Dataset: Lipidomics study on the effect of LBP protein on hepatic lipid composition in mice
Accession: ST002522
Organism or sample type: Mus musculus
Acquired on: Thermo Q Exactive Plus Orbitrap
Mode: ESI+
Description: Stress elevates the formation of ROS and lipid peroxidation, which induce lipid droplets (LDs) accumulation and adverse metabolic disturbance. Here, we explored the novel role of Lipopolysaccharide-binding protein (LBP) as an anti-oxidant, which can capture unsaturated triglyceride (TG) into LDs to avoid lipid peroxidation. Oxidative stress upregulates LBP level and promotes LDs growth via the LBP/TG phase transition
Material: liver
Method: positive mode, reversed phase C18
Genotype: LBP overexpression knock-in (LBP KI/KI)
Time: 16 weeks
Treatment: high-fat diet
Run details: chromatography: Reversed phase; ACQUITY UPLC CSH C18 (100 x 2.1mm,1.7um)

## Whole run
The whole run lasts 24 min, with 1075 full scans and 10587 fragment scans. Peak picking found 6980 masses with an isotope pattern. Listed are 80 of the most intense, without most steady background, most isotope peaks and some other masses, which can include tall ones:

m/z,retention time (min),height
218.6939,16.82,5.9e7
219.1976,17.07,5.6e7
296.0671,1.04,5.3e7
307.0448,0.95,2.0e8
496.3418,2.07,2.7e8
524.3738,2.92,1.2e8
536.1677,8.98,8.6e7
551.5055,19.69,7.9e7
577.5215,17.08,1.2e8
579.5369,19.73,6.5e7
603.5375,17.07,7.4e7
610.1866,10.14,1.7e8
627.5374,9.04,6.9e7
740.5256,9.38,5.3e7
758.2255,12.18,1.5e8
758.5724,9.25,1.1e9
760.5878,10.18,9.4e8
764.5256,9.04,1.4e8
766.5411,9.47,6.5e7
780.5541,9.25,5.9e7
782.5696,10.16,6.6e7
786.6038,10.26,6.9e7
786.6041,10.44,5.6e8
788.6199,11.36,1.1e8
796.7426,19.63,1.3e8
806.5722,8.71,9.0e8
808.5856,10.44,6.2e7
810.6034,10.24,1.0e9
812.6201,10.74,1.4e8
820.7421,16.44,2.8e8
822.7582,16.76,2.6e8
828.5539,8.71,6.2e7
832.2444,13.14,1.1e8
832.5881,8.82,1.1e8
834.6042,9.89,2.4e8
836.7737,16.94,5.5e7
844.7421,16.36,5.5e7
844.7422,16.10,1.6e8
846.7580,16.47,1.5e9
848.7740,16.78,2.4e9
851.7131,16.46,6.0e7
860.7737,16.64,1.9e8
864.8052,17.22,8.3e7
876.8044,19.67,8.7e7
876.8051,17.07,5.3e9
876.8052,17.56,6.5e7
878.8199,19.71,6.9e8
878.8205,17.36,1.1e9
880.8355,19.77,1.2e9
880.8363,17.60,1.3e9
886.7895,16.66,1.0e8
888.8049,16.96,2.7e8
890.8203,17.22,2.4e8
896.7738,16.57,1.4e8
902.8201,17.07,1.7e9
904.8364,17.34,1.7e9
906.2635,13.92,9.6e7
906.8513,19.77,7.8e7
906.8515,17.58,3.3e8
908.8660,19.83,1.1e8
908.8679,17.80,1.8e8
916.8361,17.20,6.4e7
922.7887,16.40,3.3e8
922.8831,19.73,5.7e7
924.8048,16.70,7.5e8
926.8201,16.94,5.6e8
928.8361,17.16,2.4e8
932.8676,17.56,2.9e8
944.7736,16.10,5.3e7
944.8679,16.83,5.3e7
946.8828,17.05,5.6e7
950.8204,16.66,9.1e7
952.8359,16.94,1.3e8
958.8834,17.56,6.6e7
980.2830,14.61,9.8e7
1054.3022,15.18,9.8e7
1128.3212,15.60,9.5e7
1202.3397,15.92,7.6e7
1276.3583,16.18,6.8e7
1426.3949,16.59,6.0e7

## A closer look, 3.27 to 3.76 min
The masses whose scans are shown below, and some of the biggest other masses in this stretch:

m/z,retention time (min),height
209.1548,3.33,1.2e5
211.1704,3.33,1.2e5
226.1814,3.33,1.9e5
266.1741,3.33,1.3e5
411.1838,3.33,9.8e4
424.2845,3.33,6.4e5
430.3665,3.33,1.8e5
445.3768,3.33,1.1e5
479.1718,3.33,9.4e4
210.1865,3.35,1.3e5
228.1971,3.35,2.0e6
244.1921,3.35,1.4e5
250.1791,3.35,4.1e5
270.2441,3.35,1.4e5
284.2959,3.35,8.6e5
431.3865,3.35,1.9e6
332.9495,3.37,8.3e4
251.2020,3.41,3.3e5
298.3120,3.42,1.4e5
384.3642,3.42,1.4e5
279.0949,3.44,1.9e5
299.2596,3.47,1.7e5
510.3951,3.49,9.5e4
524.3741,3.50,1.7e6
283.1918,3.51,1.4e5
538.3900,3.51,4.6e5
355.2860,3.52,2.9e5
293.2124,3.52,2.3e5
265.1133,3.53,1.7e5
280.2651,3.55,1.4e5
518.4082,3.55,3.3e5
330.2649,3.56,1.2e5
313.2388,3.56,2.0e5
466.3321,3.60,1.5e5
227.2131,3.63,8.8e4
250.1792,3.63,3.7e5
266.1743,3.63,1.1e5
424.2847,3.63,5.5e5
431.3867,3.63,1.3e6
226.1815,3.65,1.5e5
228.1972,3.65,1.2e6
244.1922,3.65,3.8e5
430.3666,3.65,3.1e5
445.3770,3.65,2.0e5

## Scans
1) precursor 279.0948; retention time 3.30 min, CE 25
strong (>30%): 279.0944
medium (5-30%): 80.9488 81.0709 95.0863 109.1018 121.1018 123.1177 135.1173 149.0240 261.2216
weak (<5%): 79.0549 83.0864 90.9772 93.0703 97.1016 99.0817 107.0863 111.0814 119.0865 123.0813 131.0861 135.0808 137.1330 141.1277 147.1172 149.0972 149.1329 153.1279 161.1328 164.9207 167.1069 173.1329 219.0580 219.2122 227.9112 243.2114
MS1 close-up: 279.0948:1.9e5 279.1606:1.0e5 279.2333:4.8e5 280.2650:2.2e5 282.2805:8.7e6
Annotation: Low-mass fragments fit 123.0813 C8H11O+, 111.0814 C7H11O+, 99.0817 C6H11O+, 97.1016 C7H13+, 95.0863 C7H11+, 93.0703 C7H9+, 83.0864 C6H11+, 81.0709 C6H9+, 79.0549 C6H7+. No confident formula. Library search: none. The spectrum may be mixed.

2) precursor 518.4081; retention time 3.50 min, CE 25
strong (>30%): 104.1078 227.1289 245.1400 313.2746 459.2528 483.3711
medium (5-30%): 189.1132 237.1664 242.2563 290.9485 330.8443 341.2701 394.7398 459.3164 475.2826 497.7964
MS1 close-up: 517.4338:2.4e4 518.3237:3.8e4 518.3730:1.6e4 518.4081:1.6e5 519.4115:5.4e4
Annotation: Composition C28H56NO7+; not identified further. (p = 0.99). Class: Glycerolipids.
Peak formulas, by exact mass:
m/z 483.3711 C28H51O6+ loss of H2O + NH3
m/z 341.2701 C20H37O4+
m/z 245.1400 C12H21O5+
m/z 237.1664 C18H21+
m/z 227.1289 C12H19O4+
m/z 189.1132 C9H17O4+

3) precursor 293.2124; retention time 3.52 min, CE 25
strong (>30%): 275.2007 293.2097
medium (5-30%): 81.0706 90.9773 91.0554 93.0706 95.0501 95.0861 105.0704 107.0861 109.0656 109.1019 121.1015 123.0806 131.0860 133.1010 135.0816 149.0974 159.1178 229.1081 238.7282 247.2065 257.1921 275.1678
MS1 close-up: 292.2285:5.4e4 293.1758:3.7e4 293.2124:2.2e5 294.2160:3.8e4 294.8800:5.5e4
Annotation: Neutral losses: 2 H2O to 257.1921. Low-mass fragments fit 159.1178 C12H15+, 149.0974 C10H13O+, 135.0816 C9H11O+, 131.0860 C10H11+, 121.1015 C9H13+, 109.1019 C8H13+, 109.0656 C7H9O+, 107.0861 C8H11+, 105.0704 C8H9+, 95.0861 C7H11+, 95.0501 C6H7O+, 93.0706 C7H9+, 91.0554 C7H7+, 81.0706 C6H9+. No confident formula. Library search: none.

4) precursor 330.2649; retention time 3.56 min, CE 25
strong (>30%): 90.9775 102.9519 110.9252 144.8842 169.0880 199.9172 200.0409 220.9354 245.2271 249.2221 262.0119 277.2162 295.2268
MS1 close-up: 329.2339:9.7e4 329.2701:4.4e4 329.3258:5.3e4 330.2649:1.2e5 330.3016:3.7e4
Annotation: Ion formula probably C18H36NO4+. A better scan would help confirm this. Some main peaks are unassigned, so the spectrum may be mixed.

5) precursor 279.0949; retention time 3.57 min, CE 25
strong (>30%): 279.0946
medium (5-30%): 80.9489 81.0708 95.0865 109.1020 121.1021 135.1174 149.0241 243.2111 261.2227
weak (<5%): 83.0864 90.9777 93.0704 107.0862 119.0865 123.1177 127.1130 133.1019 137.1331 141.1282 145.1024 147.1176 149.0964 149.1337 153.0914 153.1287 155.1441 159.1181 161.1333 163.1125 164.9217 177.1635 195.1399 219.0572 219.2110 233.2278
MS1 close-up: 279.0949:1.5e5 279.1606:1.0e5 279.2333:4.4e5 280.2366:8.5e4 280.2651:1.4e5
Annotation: Low-mass fragments fit 127.1130 C8H15O+, 95.0865 C7H11+, 93.0704 C7H9+, 83.0864 C6H11+, 81.0708 C6H9+. No confident formula. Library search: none. The spectrum may be mixed.

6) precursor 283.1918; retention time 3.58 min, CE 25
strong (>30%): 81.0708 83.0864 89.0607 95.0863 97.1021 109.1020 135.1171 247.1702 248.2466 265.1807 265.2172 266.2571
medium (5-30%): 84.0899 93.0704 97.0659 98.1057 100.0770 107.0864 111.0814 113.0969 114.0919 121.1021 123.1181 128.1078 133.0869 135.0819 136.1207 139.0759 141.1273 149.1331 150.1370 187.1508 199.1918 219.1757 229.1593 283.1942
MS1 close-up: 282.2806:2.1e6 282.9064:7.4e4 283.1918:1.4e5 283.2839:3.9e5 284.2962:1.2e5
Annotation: Ion formula probably C16H27O4+. (p = 0.69) The spectrum may be mixed.
Peak formulas, by exact mass:
m/z 283.1942 C16H27O4+ (precursor)
m/z 219.1757 C15H23O+ loss of CH2O2 + H2O
m/z 149.1331 C11H17+
m/z 139.0759 C8H11O2+
m/z 135.1171 C10H15+
m/z 135.0819 C9H11O+
m/z 123.1181 C9H15+
m/z 121.1021 C9H13+
m/z 113.0969 C7H13O+
m/z 111.0814 C7H11O+
m/z 109.1020 C8H13+
m/z 107.0864 C8H11+
m/z 97.1021 C7H13+
m/z 97.0659 C6H9O+
m/z 95.0863 C7H11+
m/z 93.0704 C7H9+
m/z 83.0864 C6H11+
m/z 81.0708 C6H9+

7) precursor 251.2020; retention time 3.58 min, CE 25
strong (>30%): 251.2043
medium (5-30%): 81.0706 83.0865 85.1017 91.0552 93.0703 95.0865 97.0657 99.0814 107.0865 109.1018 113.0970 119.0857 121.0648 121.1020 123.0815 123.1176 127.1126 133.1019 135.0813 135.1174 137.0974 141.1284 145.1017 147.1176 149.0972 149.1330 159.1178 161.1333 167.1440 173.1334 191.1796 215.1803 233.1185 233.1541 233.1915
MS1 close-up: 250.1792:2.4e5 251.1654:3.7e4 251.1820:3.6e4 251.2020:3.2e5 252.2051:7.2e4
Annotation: Level 3: C16H26O2 | [M+H]+ | Sclareolide or isomer | O1C(=O)CC2C1(C)CCC1C(C)(C)CCCC12C.
Peak formulas, by exact mass:
m/z 251.2043 C16H27O2+ (precursor)
m/z 233.1915 C16H25O+ loss of H2O
m/z 215.1803 C16H23+ loss of 2 H2O
m/z 173.1334 C13H17+
m/z 149.1330 C11H17+
m/z 149.0972 C10H13O+
m/z 147.1176 C11H15+
m/z 137.0974 C9H13O+
m/z 135.1174 C10H15+
m/z 133.1019 C10H13+
m/z 123.1176 C9H15+
m/z 123.0815 C8H11O+
m/z 121.1020 C9H13+
m/z 119.0857 C9H11+
m/z 109.1018 C8H13+
m/z 107.0865 C8H11+
m/z 97.0657 C6H9O+
m/z 95.0865 C7H11+
m/z 93.0703 C7H9+
m/z 91.0552 C7H7+
m/z 83.0865 C6H11+
m/z 81.0706 C6H9+

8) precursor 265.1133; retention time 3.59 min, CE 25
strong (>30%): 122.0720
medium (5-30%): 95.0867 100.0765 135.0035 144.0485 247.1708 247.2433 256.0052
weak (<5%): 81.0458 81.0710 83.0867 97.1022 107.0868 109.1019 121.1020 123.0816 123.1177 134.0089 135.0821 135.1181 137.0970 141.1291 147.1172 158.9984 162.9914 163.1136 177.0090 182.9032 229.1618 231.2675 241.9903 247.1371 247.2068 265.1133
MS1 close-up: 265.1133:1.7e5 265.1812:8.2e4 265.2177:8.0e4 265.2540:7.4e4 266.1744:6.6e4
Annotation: Composition C12H17N4OS+; not identified further. (p = 1.00).
Peak formulas, by exact mass:
m/z 265.1133 C12H17N4OS+ (precursor)
m/z 144.0485 C6H10NOS+
m/z 122.0720 C6H8N3+
m/z 109.1019 C8H13+
m/z 100.0765 C5H10NO+
m/z 95.0867 C7H11+
m/z 81.0710 C6H9+

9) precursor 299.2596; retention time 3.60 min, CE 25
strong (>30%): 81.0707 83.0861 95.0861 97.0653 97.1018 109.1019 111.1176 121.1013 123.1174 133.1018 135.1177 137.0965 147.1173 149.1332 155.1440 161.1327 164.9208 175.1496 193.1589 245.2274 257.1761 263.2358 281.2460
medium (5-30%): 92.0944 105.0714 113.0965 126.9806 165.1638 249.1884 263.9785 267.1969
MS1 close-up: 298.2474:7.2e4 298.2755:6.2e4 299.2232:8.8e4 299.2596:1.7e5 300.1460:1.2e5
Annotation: Likely formula C18H34O3 ([M+H]+, ion C18H35O3+). (p = 0.76) The spectrum may be mixed.
Structure candidates for C18H34O3 [M+H]+, most likely first:
FA 18:1+1O, CCCCCCCCC1OC1CCCCCCCC(=O)O: 0.22
10-Oxooctadecanoic acid, CCCCCCCCC(=O)CCCCCCCCC(=O)O: 0.05
12-Oxooctadecanoic acid, CCCCCCC(=O)CCCCCCCCCCC(=O)O: 0.04
not listed: 0.69
Peak formulas, by exact mass:
m/z 245.2274 C18H29+ loss of 3 H2O
m/z 155.1440 C10H19O+
m/z 149.1332 C11H17+
m/z 147.1173 C11H15+
m/z 137.0965 C9H13O+
m/z 135.1177 C10H15+
m/z 133.1018 C10H13+
m/z 123.1174 C9H15+
m/z 121.1013 C9H13+
m/z 113.0965 C7H13O+
m/z 111.1176 C8H15+
m/z 109.1019 C8H13+
m/z 105.0714 C8H9+
m/z 97.1018 C7H13+
m/z 97.0653 C6H9O+
m/z 95.0861 C7H11+
m/z 83.0861 C6H11+
m/z 81.0707 C6H9+

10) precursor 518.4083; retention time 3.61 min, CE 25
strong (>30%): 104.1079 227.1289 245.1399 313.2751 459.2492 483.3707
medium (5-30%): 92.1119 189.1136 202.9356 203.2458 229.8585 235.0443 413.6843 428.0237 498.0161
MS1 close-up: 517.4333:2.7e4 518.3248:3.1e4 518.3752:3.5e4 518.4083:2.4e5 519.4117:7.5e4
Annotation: Composition C28H56NO7+; not identified further. (p = 0.99). Class: Glycerolipids.
Peak formulas, by exact mass:
m/z 483.3707 C28H51O6+ loss of H2O + NH3
m/z 313.2751 C19H37O3+
m/z 245.1399 C12H21O5+
m/z 227.1289 C12H19O4+
m/z 189.1136 C9H17O4+

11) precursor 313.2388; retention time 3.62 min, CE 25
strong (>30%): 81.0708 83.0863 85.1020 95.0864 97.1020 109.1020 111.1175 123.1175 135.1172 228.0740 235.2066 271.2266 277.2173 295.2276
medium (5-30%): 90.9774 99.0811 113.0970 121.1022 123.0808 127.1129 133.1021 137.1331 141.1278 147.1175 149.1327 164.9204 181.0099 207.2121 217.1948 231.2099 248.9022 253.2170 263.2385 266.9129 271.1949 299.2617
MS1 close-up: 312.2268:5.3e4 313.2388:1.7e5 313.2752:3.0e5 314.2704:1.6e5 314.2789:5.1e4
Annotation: Composition C18H33O4+; not identified further. (p = 0.98) The spectrum may be mixed.
Peak formulas, by exact mass:
m/z 235.2066 C16H27O+ loss of C2H6O3
m/z 207.2121 C15H27+
m/z 149.1327 C11H17+
m/z 147.1175 C11H15+
m/z 141.1278 C9H17O+
m/z 137.1331 C10H17+
m/z 135.1172 C10H15+
m/z 133.1021 C10H13+
m/z 127.1129 C8H15O+
m/z 123.1175 C9H15+
m/z 123.0808 C8H11O+
m/z 121.1022 C9H13+
m/z 113.0970 C7H13O+
m/z 111.1175 C8H15+
m/z 109.1020 C8H13+
m/z 99.0811 C6H11O+
m/z 97.1020 C7H13+
m/z 95.0864 C7H11+
m/z 85.1020 C6H13+
m/z 83.0863 C6H11+
m/z 81.0708 C6H9+

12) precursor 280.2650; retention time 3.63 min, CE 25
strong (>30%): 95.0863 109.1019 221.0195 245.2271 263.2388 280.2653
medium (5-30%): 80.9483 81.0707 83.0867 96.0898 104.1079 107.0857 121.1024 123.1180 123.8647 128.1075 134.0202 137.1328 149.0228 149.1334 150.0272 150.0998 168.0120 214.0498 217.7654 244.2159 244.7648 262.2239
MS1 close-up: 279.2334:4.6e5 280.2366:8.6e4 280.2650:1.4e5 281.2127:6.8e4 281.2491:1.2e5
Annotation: A weak lead: FA 18:2 amide, C18H33NO, [M+H]+. (p = 0.58) The spectrum may be mixed.
Peak formulas, by exact mass:
m/z 280.2653 C18H34NO+ (precursor)
m/z 263.2388 C18H31O+ loss of NH3
m/z 149.1334 C11H17+
m/z 137.1328 C10H17+
m/z 128.1075 C7H14NO+
m/z 123.1180 C9H15+
m/z 121.1024 C9H13+
m/z 109.1019 C8H13+
m/z 107.0857 C8H11+
m/z 104.1079 C5H14NO+
m/z 95.0863 C7H11+
m/z 83.0867 C6H11+
m/z 81.0707 C6H9+

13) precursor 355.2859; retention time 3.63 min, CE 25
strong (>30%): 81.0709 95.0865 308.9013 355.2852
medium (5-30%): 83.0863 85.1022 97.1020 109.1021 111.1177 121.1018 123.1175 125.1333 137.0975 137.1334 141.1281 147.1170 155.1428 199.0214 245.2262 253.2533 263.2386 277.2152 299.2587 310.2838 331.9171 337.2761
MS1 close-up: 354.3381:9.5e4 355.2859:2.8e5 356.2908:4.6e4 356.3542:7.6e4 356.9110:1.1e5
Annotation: Composition C21H39O4+; not identified further. (p = 0.99).
Peak formulas, by exact mass:
m/z 355.2852 C21H39O4+ (precursor)
m/z 337.2761 C21H37O3+ loss of H2O
m/z 263.2386 C18H31O+ loss of C3H8O3
m/z 141.1281 C9H17O+
m/z 137.1334 C10H17+
m/z 137.0975 C9H13O+
m/z 125.1333 C9H17+
m/z 123.1175 C9H15+
m/z 121.1018 C9H13+
m/z 111.1177 C8H15+
m/z 109.1021 C8H13+
m/z 97.1020 C7H13+
m/z 95.0865 C7H11+
m/z 85.1022 C6H13+
m/z 83.0863 C6H11+
m/z 81.0709 C6H9+

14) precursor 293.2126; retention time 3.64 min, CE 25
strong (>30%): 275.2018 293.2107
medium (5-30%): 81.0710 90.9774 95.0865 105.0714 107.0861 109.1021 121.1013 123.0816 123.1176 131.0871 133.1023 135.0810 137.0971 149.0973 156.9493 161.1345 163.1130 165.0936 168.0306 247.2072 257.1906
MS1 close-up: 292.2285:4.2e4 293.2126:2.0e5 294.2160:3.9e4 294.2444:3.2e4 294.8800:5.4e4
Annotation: Neutral losses: H2O to 275.2018, CH2O2 to 247.2072. Low-mass fragments fit 163.1130 C11H15O+, 149.0973 C10H13O+, 137.0971 C9H13O+, 133.1023 C10H13+, 131.0871 C10H11+, 123.1176 C9H15+, 123.0816 C8H11O+, 109.1021 C8H13+, 107.0861 C8H11+, 95.0865 C7H11+, 81.0710 C6H9+. No confident formula. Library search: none.

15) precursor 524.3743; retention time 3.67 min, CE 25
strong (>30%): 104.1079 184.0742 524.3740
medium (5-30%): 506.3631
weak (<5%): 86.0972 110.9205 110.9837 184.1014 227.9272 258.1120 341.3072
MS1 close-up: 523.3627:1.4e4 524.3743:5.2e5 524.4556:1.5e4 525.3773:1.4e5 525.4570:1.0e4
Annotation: [M+H]+ of LPC 18:0, C26H54NO7P (rule-based lipid annotation).
Peak formulas, by exact mass:
m/z 524.3740 C26H55NO7P+ (precursor)
m/z 506.3631 C26H53NO6P+ loss of H2O
m/z 184.0742 C5H15NO4P+
m/z 104.1079 C5H14NO+
m/z 86.0972 C5H12N+

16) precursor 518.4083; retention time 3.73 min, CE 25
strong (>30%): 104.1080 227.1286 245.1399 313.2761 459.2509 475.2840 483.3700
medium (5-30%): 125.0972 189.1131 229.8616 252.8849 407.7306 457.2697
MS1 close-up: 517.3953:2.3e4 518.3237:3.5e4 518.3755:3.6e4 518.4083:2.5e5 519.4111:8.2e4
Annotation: Composition C28H56NO7+; not identified further. (p = 0.99).
Peak formulas, by exact mass:
m/z 483.3700 C28H51O6+ loss of H2O + NH3
m/z 313.2761 C19H37O3+
m/z 245.1399 C12H21O5+
m/z 227.1286 C12H19O4+
m/z 189.1131 C9H17O4+
m/z 125.0972 C8H13O+

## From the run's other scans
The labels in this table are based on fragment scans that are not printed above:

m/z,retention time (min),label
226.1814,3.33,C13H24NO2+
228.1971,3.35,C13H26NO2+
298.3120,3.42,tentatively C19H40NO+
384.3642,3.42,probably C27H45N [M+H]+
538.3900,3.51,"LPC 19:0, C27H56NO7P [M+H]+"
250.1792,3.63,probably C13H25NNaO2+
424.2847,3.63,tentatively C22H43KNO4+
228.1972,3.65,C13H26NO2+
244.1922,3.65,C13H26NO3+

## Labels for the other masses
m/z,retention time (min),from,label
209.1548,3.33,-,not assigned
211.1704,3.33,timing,probably [M+H-NH3]+ of the molecule that gives 228.1971 (C13H25NO2)
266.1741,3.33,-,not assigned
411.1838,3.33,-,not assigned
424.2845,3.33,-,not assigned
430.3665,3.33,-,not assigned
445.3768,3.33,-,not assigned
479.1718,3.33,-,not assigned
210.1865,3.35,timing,probably [M+H-H2O]+ of the molecule that gives 228.1971 (C13H25NO2)
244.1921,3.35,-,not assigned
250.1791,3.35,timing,probably [M+Na]+ of the molecule that gives 228.1971 (C13H25NO2)
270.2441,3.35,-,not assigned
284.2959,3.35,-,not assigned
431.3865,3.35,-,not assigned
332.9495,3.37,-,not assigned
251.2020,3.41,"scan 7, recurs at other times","tentatively Sclareolide or an isomer, C16H26O2 [M+H]+ (perhaps background, or a peak's tail)"
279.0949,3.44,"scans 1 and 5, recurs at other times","not assigned (perhaps background, or a peak's tail)"
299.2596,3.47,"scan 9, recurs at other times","probably C18H34O3 [M+H]+ (the spectrum may be mixed) (perhaps background, or a peak's tail)"
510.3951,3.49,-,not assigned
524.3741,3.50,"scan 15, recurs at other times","LPC 18:0, C26H54NO7P [M+H]+ (perhaps background, or a peak's tail)"
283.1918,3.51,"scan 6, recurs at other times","tentatively C16H27O4+ (the spectrum may be mixed) (perhaps background, or a peak's tail)"
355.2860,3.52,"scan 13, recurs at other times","C21H39O4+ (perhaps background, or a peak's tail)"
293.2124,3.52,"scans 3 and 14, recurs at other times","not assigned (perhaps background, or a peak's tail)"
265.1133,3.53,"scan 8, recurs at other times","C12H17N4OS+ (perhaps background, or a peak's tail)"
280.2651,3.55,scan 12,"tentatively FA 18:2 amide, C18H33NO [M+H]+ (the spectrum may be mixed)"
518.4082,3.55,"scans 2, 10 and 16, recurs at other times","C28H56NO7+ (perhaps background, or a peak's tail)"
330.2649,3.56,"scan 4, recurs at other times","tentatively C18H36NO4+ (the spectrum may be mixed) (perhaps background, or a peak's tail)"
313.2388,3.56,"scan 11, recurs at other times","C18H33O4+ (the spectrum may be mixed) (perhaps background, or a peak's tail)"
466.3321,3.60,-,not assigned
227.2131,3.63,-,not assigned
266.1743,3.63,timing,probably [M+Na]+ of the molecule that gives 244.1922 (C13H25NO3)
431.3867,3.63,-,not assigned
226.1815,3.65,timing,probably [M+H-H2O]+ of the molecule that gives 244.1922 (C13H25NO3)
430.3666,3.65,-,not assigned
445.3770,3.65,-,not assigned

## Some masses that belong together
- At 3.35 min, 4 masses probably come from one molecule, C13H25NO2: 228.1971 [M+H]+, 250.1791 [M+Na]+, 210.1865 [M+H-H2O]+ and 211.1704 [M+H-NH3]+.
- At 3.65 min, 3 masses probably come from one molecule, C13H25NO3: 244.1922 [M+H]+, 266.1743 [M+Na]+ and 226.1815 [M+H-H2O]+.